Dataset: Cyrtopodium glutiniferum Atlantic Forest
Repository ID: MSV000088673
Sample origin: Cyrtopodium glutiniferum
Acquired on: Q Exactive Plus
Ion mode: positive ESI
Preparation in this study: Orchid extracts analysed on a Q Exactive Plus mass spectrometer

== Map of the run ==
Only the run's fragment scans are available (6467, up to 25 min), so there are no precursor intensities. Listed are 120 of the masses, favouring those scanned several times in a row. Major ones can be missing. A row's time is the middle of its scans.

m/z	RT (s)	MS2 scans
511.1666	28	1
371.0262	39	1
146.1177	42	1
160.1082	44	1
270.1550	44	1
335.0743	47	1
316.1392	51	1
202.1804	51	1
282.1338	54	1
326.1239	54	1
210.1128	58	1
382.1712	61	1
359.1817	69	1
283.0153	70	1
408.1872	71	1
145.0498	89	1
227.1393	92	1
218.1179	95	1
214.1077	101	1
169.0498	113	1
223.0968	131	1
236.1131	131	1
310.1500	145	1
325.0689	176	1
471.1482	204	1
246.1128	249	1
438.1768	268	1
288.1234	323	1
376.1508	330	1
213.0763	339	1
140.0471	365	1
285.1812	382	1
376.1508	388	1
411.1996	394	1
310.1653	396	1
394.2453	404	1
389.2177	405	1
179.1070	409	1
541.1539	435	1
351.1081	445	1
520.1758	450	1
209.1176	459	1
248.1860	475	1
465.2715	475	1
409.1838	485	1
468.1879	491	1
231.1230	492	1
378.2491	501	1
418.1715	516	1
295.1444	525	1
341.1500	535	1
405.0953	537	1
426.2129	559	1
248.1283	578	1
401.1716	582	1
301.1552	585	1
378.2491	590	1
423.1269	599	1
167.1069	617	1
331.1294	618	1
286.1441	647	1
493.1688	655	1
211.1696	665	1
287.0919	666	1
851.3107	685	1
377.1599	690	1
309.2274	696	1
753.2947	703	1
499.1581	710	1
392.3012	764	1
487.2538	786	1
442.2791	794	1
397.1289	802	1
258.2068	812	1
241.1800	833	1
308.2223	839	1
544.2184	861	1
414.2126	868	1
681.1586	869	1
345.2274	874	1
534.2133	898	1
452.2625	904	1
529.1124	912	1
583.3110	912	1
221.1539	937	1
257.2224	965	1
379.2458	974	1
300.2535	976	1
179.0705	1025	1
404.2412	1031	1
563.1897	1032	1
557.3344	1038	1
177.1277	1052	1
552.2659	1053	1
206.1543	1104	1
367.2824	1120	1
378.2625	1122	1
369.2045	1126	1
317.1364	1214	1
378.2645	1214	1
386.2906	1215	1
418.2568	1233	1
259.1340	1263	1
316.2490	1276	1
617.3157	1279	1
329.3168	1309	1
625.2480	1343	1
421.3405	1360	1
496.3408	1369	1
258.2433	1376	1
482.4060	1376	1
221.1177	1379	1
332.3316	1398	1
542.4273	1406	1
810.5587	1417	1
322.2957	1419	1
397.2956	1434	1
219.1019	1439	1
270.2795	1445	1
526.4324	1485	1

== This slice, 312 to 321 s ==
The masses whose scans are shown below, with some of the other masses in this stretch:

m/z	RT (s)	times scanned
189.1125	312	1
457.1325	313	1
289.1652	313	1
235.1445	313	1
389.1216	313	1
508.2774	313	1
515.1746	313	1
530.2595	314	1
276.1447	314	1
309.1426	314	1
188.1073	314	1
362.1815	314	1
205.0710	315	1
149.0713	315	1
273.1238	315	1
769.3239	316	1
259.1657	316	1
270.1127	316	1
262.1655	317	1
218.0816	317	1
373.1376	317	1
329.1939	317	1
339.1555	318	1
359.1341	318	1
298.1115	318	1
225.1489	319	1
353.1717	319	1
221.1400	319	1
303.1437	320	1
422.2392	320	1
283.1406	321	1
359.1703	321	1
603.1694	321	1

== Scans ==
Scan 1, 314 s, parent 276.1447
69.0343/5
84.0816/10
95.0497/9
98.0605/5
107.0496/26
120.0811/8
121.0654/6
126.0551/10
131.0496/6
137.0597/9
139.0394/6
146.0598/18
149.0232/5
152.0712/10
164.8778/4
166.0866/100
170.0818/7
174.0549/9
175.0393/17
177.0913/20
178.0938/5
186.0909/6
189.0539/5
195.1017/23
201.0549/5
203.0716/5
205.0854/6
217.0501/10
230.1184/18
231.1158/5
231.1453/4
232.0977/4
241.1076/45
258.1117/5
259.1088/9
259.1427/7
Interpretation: Best ion formula, uncertain: C12H22NO6+. Estimated probability 0.60.
Assigned peaks:
  69.0343 = C4H5O+
  84.0816 = C5H10N+
  95.0497 = C6H7O+
  98.0605 = C5H8NO+
  107.0496 = C7H7O+
  120.0811 = C8H10N+
  121.0654 = C8H9O+
  126.0551 = C6H8NO2+
  131.0496 = C9H7O+
  137.0597 = C8H9O2+
  139.0394 = C7H7O3+
  146.0598 = C9H8NO+
  149.0232 = C8H5O3+
  166.0866 = C9H12NO2+
  170.0818 = C8H12NO3+
  174.0549 = C10H8NO2+
  177.0913 = C11H13O2+
  195.1017 = C11H15O3+
  241.1076 = C12H17O5+ (H2O + NH3 lost)

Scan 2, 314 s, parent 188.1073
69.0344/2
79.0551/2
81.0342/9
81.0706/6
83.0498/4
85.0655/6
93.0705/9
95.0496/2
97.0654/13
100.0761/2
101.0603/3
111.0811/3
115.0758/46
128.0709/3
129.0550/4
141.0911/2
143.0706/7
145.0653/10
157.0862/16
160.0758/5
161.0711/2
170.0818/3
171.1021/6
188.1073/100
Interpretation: Best ion formula, uncertain: C12H14NO+. The call may need more than this one scan.

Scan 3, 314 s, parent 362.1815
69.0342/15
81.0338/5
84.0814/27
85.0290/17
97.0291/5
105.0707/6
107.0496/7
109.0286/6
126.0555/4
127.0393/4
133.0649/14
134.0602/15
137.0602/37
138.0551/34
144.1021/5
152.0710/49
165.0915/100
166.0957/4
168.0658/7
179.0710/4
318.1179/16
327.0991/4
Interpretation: The ion is C16H28NO8+. Estimated probability 1.00.
Assigned peaks:
  69.0342 = C4H5O+
  81.0338 = C5H5O+
  85.0290 = C4H5O2+
  97.0291 = C5H5O2+
  105.0707 = C8H9+
  107.0496 = C7H7O+
  109.0286 = C6H5O2+
  127.0393 = C6H7O3+
  133.0649 = C9H9O+
  137.0602 = C8H9O2+
  152.0710 = C8H10NO2+
  165.0915 = C10H13O2+
  168.0658 = C8H10NO3+
  179.0710 = C10H11O3+

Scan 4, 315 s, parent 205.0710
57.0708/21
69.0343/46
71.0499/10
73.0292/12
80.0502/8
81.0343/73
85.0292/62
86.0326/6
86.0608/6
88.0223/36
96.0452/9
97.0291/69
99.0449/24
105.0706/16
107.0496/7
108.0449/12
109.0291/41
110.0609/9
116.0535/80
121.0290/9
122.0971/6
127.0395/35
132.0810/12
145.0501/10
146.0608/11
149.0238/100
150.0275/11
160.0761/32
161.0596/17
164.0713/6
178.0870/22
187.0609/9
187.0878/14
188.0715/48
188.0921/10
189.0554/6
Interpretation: The ion is C8H13O6+.

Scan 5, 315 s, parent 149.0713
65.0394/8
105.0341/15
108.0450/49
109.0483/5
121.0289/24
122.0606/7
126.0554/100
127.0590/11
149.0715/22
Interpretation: Best ion formula, uncertain: C8H9N2O+.

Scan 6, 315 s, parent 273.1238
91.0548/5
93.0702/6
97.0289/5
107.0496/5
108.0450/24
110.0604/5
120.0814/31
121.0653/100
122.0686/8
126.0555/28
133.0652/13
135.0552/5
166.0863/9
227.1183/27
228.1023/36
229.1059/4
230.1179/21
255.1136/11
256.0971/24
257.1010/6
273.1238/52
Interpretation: Ion C15H17N2O3+, likely [M+H]+ of C15H16N2O3; structure open. Estimated probability 0.98.
Candidates for C15H16N2O3 [M+H]+, with the chance of each:
  0.10 5-amino-2-hydroxy-N-[2-(4-hydroxyphenyl)ethyl]benzamide, Nc1ccc(O)c(C(=O)NCCc2ccc(O)cc2)c1
  0.90 other
Assigned peaks:
  91.0548 = C7H7+
  93.0702 = C7H9+
  97.0289 = C5H5O2+
  107.0496 = C7H7O+
  108.0450 = C6H6NO+
  110.0604 = C6H8NO+
  120.0814 = C8H10N+
  121.0653 = C8H9O+
  126.0555 = C6H8NO2+
  133.0652 = C9H9O+
  135.0552 = C7H7N2O+
  166.0863 = C9H12NO2+
  227.1183 = C14H15N2O+ (CH2O2 lost)
  228.1023 = C14H14NO2+ (CH3NO lost)
  230.1179 = C14H16NO2+ (HNCO lost)
  255.1136 = C15H15N2O2+ (H2O lost)
  256.0971 = C15H14NO3+ (NH3 lost)
  273.1238 = C15H17N2O3+ (precursor)

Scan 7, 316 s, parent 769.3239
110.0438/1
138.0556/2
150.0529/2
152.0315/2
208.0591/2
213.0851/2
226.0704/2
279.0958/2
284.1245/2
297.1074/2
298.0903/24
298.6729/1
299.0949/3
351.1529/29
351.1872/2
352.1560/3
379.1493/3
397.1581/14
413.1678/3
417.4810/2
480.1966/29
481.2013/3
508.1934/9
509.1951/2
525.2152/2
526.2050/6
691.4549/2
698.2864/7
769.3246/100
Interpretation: Best ion formula, uncertain: C31H50N6NaO15+. This ion alone may not settle the call. Estimated probability 0.73.
Assigned peaks:
  138.0556 = C7H8NO2+
  150.0529 = C6H9NNaO2+
  208.0591 = C8H11NNaO4+
  213.0851 = C7H14N2NaO4+
  297.1074 = C11H18N2NaO6+
  351.1529 = C12H23N4O8+
  508.1934 = C21H31N3NaO10+
  526.2050 = C23H32N3O11+
  769.3246 = C31H50N6NaO15+ (precursor)

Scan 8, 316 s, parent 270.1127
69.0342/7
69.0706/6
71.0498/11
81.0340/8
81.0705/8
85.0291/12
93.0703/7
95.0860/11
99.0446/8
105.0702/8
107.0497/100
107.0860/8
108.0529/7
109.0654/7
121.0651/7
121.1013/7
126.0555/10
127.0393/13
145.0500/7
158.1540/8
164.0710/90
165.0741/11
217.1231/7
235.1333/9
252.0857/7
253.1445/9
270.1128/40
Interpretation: Best ion formula, uncertain: C16H16NO3+. Estimated probability 0.65.
Assigned peaks:
  69.0342 = C4H5O+
  69.0706 = C5H9+
  71.0498 = C4H7O+
  81.0340 = C5H5O+
  81.0705 = C6H9+
  85.0291 = C4H5O2+
  93.0703 = C7H9+
  95.0860 = C7H11+
  99.0446 = C5H7O2+
  105.0702 = C8H9+
  107.0497 = C7H7O+
  107.0860 = C8H11+
  109.0654 = C7H9O+
  121.0651 = C8H9O+
  126.0555 = C6H8NO2+
  127.0393 = C6H7O3+
  164.0710 = C9H10NO2+
  270.1128 = C16H16NO3+ (precursor)

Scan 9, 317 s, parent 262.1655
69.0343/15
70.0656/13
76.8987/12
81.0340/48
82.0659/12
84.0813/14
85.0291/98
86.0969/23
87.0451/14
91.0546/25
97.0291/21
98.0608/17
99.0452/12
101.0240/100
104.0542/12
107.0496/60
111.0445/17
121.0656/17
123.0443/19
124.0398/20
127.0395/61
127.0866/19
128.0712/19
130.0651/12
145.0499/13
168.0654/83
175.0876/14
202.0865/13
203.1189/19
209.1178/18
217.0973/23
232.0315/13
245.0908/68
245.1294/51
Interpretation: Ion C12H24NO5+, likely [M+H]+ of C12H23NO5; structure open. A better scan would help confirm this. Estimated probability 0.72.
Assigned peaks:
  69.0343 = C4H5O+
  70.0656 = C4H8N+
  81.0340 = C5H5O+
  82.0659 = C5H8N+
  84.0813 = C5H10N+
  85.0291 = C4H5O2+
  86.0969 = C5H12N+
  87.0451 = C4H7O2+
  91.0546 = C7H7+
  97.0291 = C5H5O2+
  98.0608 = C5H8NO+
  99.0452 = C5H7O2+
  101.0240 = C4H5O3+
  107.0496 = C7H7O+
  111.0445 = C6H7O2+
  121.0656 = C8H9O+
  123.0443 = C7H7O2+
  124.0398 = C6H6NO2+
  127.0395 = C6H7O3+
  128.0712 = C6H10NO2+
  130.0651 = C9H8N+
  145.0499 = C6H9O4+
  209.1178 = C12H17O3+ (2 H2O + NH3 lost)

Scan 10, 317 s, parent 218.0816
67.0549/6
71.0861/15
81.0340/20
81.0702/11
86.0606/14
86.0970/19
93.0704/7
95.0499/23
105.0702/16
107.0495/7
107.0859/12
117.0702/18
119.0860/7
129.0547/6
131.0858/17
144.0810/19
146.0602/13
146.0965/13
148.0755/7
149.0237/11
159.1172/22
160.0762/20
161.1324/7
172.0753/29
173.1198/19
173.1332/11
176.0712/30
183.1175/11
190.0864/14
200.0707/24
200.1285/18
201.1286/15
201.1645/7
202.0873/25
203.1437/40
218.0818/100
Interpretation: Best ion formula, uncertain: C12H12NO3+. Estimated probability 0.60.
Assigned peaks:
  67.0549 = C5H7+
  81.0340 = C5H5O+
  81.0702 = C6H9+
  86.0606 = C4H8NO+
  93.0704 = C7H9+
  95.0499 = C6H7O+
  105.0702 = C8H9+
  107.0495 = C7H7O+
  117.0702 = C9H9+
  119.0860 = C9H11+ (C3HNO3 lost)
  129.0547 = C6H9O3+ (C6H3N lost)
  131.0858 = C10H11+ (C2HNO3 lost)
  144.0810 = C10H10N+ (C2H2O3 lost)
  146.0602 = C9H8NO+ (C3H4O2 lost)
  146.0965 = C10H12N+ (C2O3 lost)
  148.0755 = C9H10NO+ (C3H2O2 lost)
  149.0237 = C8H5O3+ (C4H7N lost)
  160.0762 = C10H10NO+ (C2H2O2 lost)
  176.0712 = C10H10NO2+ (C2H2O lost)
  190.0864 = C11H12NO2+ (CO lost)
  200.0707 = C12H10NO2+ (H2O lost)
  218.0818 = C12H12NO3+ (precursor)

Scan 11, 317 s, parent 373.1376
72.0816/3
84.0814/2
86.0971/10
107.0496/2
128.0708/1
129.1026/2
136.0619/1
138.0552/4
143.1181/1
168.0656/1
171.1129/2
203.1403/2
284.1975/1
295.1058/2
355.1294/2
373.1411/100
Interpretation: Candidate ion formulas, none certain: C17H22N2NaO6+, score 0.74; C13H26ClN2O8+, score 0.09; C15H17N8O4+, score 0.09. Top candidate: [M+Na]+ of C17H22N2O6. Assuming C17H22N2NaO6+: fragments: 295.1058 C15H16N2NaO3+, 203.1403 C9H19N2O3+, 171.1129 C8H15N2O2+, 168.0656 C8H10NO3+, 143.1181 C7H15N2O+, 138.0552 C7H8NO2+, 136.0619 C4H10NO4+, 129.1026 C6H13N2O+, 128.0708 C6H10NO2+, 107.0496 C7H7O+, 86.0971 C5H12N+, 84.0814 C5H10N+, 72.0816 C4H10N+.

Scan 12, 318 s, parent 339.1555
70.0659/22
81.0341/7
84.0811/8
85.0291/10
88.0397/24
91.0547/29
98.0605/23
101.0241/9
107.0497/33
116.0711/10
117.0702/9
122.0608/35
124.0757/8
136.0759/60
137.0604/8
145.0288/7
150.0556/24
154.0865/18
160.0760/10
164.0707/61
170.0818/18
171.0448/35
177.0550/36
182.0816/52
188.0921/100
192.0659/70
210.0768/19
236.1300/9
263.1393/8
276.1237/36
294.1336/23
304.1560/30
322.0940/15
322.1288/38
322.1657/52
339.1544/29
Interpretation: Ion C16H23N2O6+, likely [M+H]+ of C16H22N2O6; structure open. Estimated probability 0.73.
Assigned peaks:
  70.0659 = C4H8N+
  81.0341 = C5H5O+
  84.0811 = C5H10N+
  85.0291 = C4H5O2+
  88.0397 = C3H6NO2+
  91.0547 = C7H7+
  98.0605 = C5H8NO+
  101.0241 = C4H5O3+
  107.0497 = C7H7O+
  116.0711 = C5H10NO2+
  117.0702 = C9H9+
  122.0608 = C7H8NO+
  124.0757 = C7H10NO+
  136.0759 = C8H10NO+
  137.0604 = C8H9O2+
  145.0288 = C9H5O2+
  150.0556 = C8H8NO2+
  154.0865 = C8H12NO2+
  160.0760 = C10H10NO+
  164.0707 = C9H10NO2+
  170.0818 = C8H12NO3+
  171.0448 = C11H7O2+
  177.0550 = C10H9O3+
  182.0816 = C9H12NO3+
  188.0921 = C8H14NO4+
  192.0659 = C10H10NO3+
  210.0768 = C10H12NO4+
  236.1300 = C13H18NO3+
  263.1393 = C14H19N2O3+ (C2H4O3 lost)
  276.1237 = C15H18NO4+ (CH5NO2 lost)
  339.1544 = C16H23N2O6+ (precursor)

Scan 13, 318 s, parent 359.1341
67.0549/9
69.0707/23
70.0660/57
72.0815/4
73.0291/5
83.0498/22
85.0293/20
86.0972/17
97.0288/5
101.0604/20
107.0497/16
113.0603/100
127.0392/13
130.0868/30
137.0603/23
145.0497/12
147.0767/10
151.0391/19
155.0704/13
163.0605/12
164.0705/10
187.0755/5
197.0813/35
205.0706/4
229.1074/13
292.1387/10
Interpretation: Losses from the precursor: C6H10O5 to 197.0813. Fragments with one fitting formula: 147.0767 C5H11N2O3+, 137.0603 C8H9O2+, 130.0868 C6H12NO2+, 127.0392 C6H7O3+, 113.0603 C6H9O2+, 107.0497 C7H7O+, 101.0604 C5H9O2+, 86.0972 C5H12N+, 85.0293 C4H5O2+, 83.0498 C5H7O+, 69.0707 C5H9+, 67.0549 C5H7+.

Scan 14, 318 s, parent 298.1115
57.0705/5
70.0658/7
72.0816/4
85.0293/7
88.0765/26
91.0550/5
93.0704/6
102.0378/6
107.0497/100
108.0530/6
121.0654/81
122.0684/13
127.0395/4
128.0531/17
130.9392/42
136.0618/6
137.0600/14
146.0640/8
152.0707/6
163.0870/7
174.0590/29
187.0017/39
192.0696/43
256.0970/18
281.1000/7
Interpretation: Best ion formula, uncertain: C14H20NO4S+. Estimated probability 0.55.
Assigned peaks:
  57.0705 = C4H9+
  70.0658 = C4H8N+
  72.0816 = C4H10N+
  85.0293 = C4H5O2+
  88.0765 = C4H10NO+
  91.0550 = C7H7+
  93.0704 = C7H9+
  102.0378 = C4H8NS+
  107.0497 = C7H7O+
  121.0654 = C8H9O+
  127.0395 = C6H7O3+
  128.0531 = C6H10NS+
  136.0618 = C4H10NO4+
  137.0600 = C8H9O2+
  146.0640 = C6H12NOS+
  152.0707 = C8H10NO2+
  174.0590 = C7H12NO2S+
  192.0696 = C7H14NO3S+

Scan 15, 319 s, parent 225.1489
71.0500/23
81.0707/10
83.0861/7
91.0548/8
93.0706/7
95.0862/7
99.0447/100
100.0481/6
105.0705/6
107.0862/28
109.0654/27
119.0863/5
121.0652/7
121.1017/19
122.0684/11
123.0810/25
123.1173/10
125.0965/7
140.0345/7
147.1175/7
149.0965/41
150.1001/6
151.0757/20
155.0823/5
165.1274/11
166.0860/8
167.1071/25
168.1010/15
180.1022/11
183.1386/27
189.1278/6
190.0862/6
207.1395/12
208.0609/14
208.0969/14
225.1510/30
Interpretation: The ion is C13H21O3+. Estimated probability 1.00.
Assigned peaks:
  71.0500 = C4H7O+
  81.0707 = C6H9+
  83.0861 = C6H11+
  91.0548 = C7H7+
  93.0706 = C7H9+
  95.0862 = C7H11+
  99.0447 = C5H7O2+
  105.0705 = C8H9+
  107.0862 = C8H11+
  109.0654 = C7H9O+
  119.0863 = C9H11+
  121.0652 = C8H9O+
  121.1017 = C9H13+
  123.0810 = C8H11O+
  123.1173 = C9H15+
  125.0965 = C8H13O+
  147.1175 = C11H15+ (C2H6O3 lost)
  149.0965 = C10H13O+ (C3H8O2 lost)
  151.0757 = C9H11O2+ (C4H10O lost)
  165.1274 = C11H17O+ (C2H4O2 lost)
  167.1071 = C10H15O2+ (C3H6O lost)
  183.1386 = C11H19O2+ (C2H2O lost)
  189.1278 = C13H17O+ (2 H2O lost)
  207.1395 = C13H19O2+ (H2O lost)
  225.1510 = C13H21O3+ (precursor)

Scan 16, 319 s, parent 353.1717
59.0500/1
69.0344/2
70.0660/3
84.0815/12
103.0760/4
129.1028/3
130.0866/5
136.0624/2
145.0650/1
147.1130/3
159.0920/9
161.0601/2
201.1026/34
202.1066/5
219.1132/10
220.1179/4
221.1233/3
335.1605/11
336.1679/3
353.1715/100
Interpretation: Fragments with one fitting formula: 159.0920 C10H11N2+, 136.0624 C5H6N5+, 130.0866 C6H12NO2+, 129.1028 C6H13N2O+, 103.0760 C5H11O2+, 84.0815 C5H10N+.

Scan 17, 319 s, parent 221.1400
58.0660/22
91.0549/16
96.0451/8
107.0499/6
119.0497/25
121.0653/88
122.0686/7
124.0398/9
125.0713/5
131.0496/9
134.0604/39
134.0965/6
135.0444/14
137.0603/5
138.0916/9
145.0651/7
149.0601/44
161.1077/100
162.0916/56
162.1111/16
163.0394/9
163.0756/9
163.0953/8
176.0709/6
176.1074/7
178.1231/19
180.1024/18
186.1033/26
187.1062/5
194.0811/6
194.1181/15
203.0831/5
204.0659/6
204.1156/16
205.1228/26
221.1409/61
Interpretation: Losses from the precursor: H2O + NH3 to 186.1033. Fragments with one fitting formula: 161.1077 C10H13N2+, 138.0916 C8H12NO+, 134.0604 C8H8NO+, 96.0451 C5H6NO+.

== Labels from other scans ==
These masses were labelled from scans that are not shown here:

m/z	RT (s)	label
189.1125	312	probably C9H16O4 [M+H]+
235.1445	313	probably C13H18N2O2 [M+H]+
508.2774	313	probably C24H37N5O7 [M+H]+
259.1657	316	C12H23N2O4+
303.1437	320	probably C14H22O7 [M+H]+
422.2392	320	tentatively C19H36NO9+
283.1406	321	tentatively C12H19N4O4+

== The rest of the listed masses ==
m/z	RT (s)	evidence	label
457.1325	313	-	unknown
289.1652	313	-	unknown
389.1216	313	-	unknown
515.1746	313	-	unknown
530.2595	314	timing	probably [M+Na]+ of the molecule that gives 508.2774 (C24H37N5O7)
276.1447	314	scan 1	tentatively C12H22NO6+
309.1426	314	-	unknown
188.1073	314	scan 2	tentatively C12H14NO+
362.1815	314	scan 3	C16H28NO8+
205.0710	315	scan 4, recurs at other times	probably C8H13O6+ (perhaps background, or a peak's tail)
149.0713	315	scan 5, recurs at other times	tentatively C8H9N2O+ (perhaps background, or a peak's tail)
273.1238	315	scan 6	probably C15H16N2O3 [M+H]+
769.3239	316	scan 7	tentatively C31H50N6NaO15+
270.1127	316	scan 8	tentatively C16H16NO3+
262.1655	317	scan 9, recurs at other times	probably C12H23NO5 [M+H]+ (perhaps background, or a peak's tail)
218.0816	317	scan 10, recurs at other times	tentatively C12H12NO3+ (perhaps background, or a peak's tail)
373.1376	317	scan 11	unknown
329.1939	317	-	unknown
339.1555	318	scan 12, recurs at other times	probably C16H22N2O6 [M+H]+ (perhaps background, or a peak's tail)
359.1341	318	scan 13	unknown
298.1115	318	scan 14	tentatively C14H20NO4S+
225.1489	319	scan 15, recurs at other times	C13H21O3+ (perhaps background, or a peak's tail)
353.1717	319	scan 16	unknown
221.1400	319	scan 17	unknown
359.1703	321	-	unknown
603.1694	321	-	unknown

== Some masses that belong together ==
- At 313 s, 2 masses probably come from one molecule, C24H37N5O7: 508.2774 [M+H]+ and 530.2595 [M+Na]+.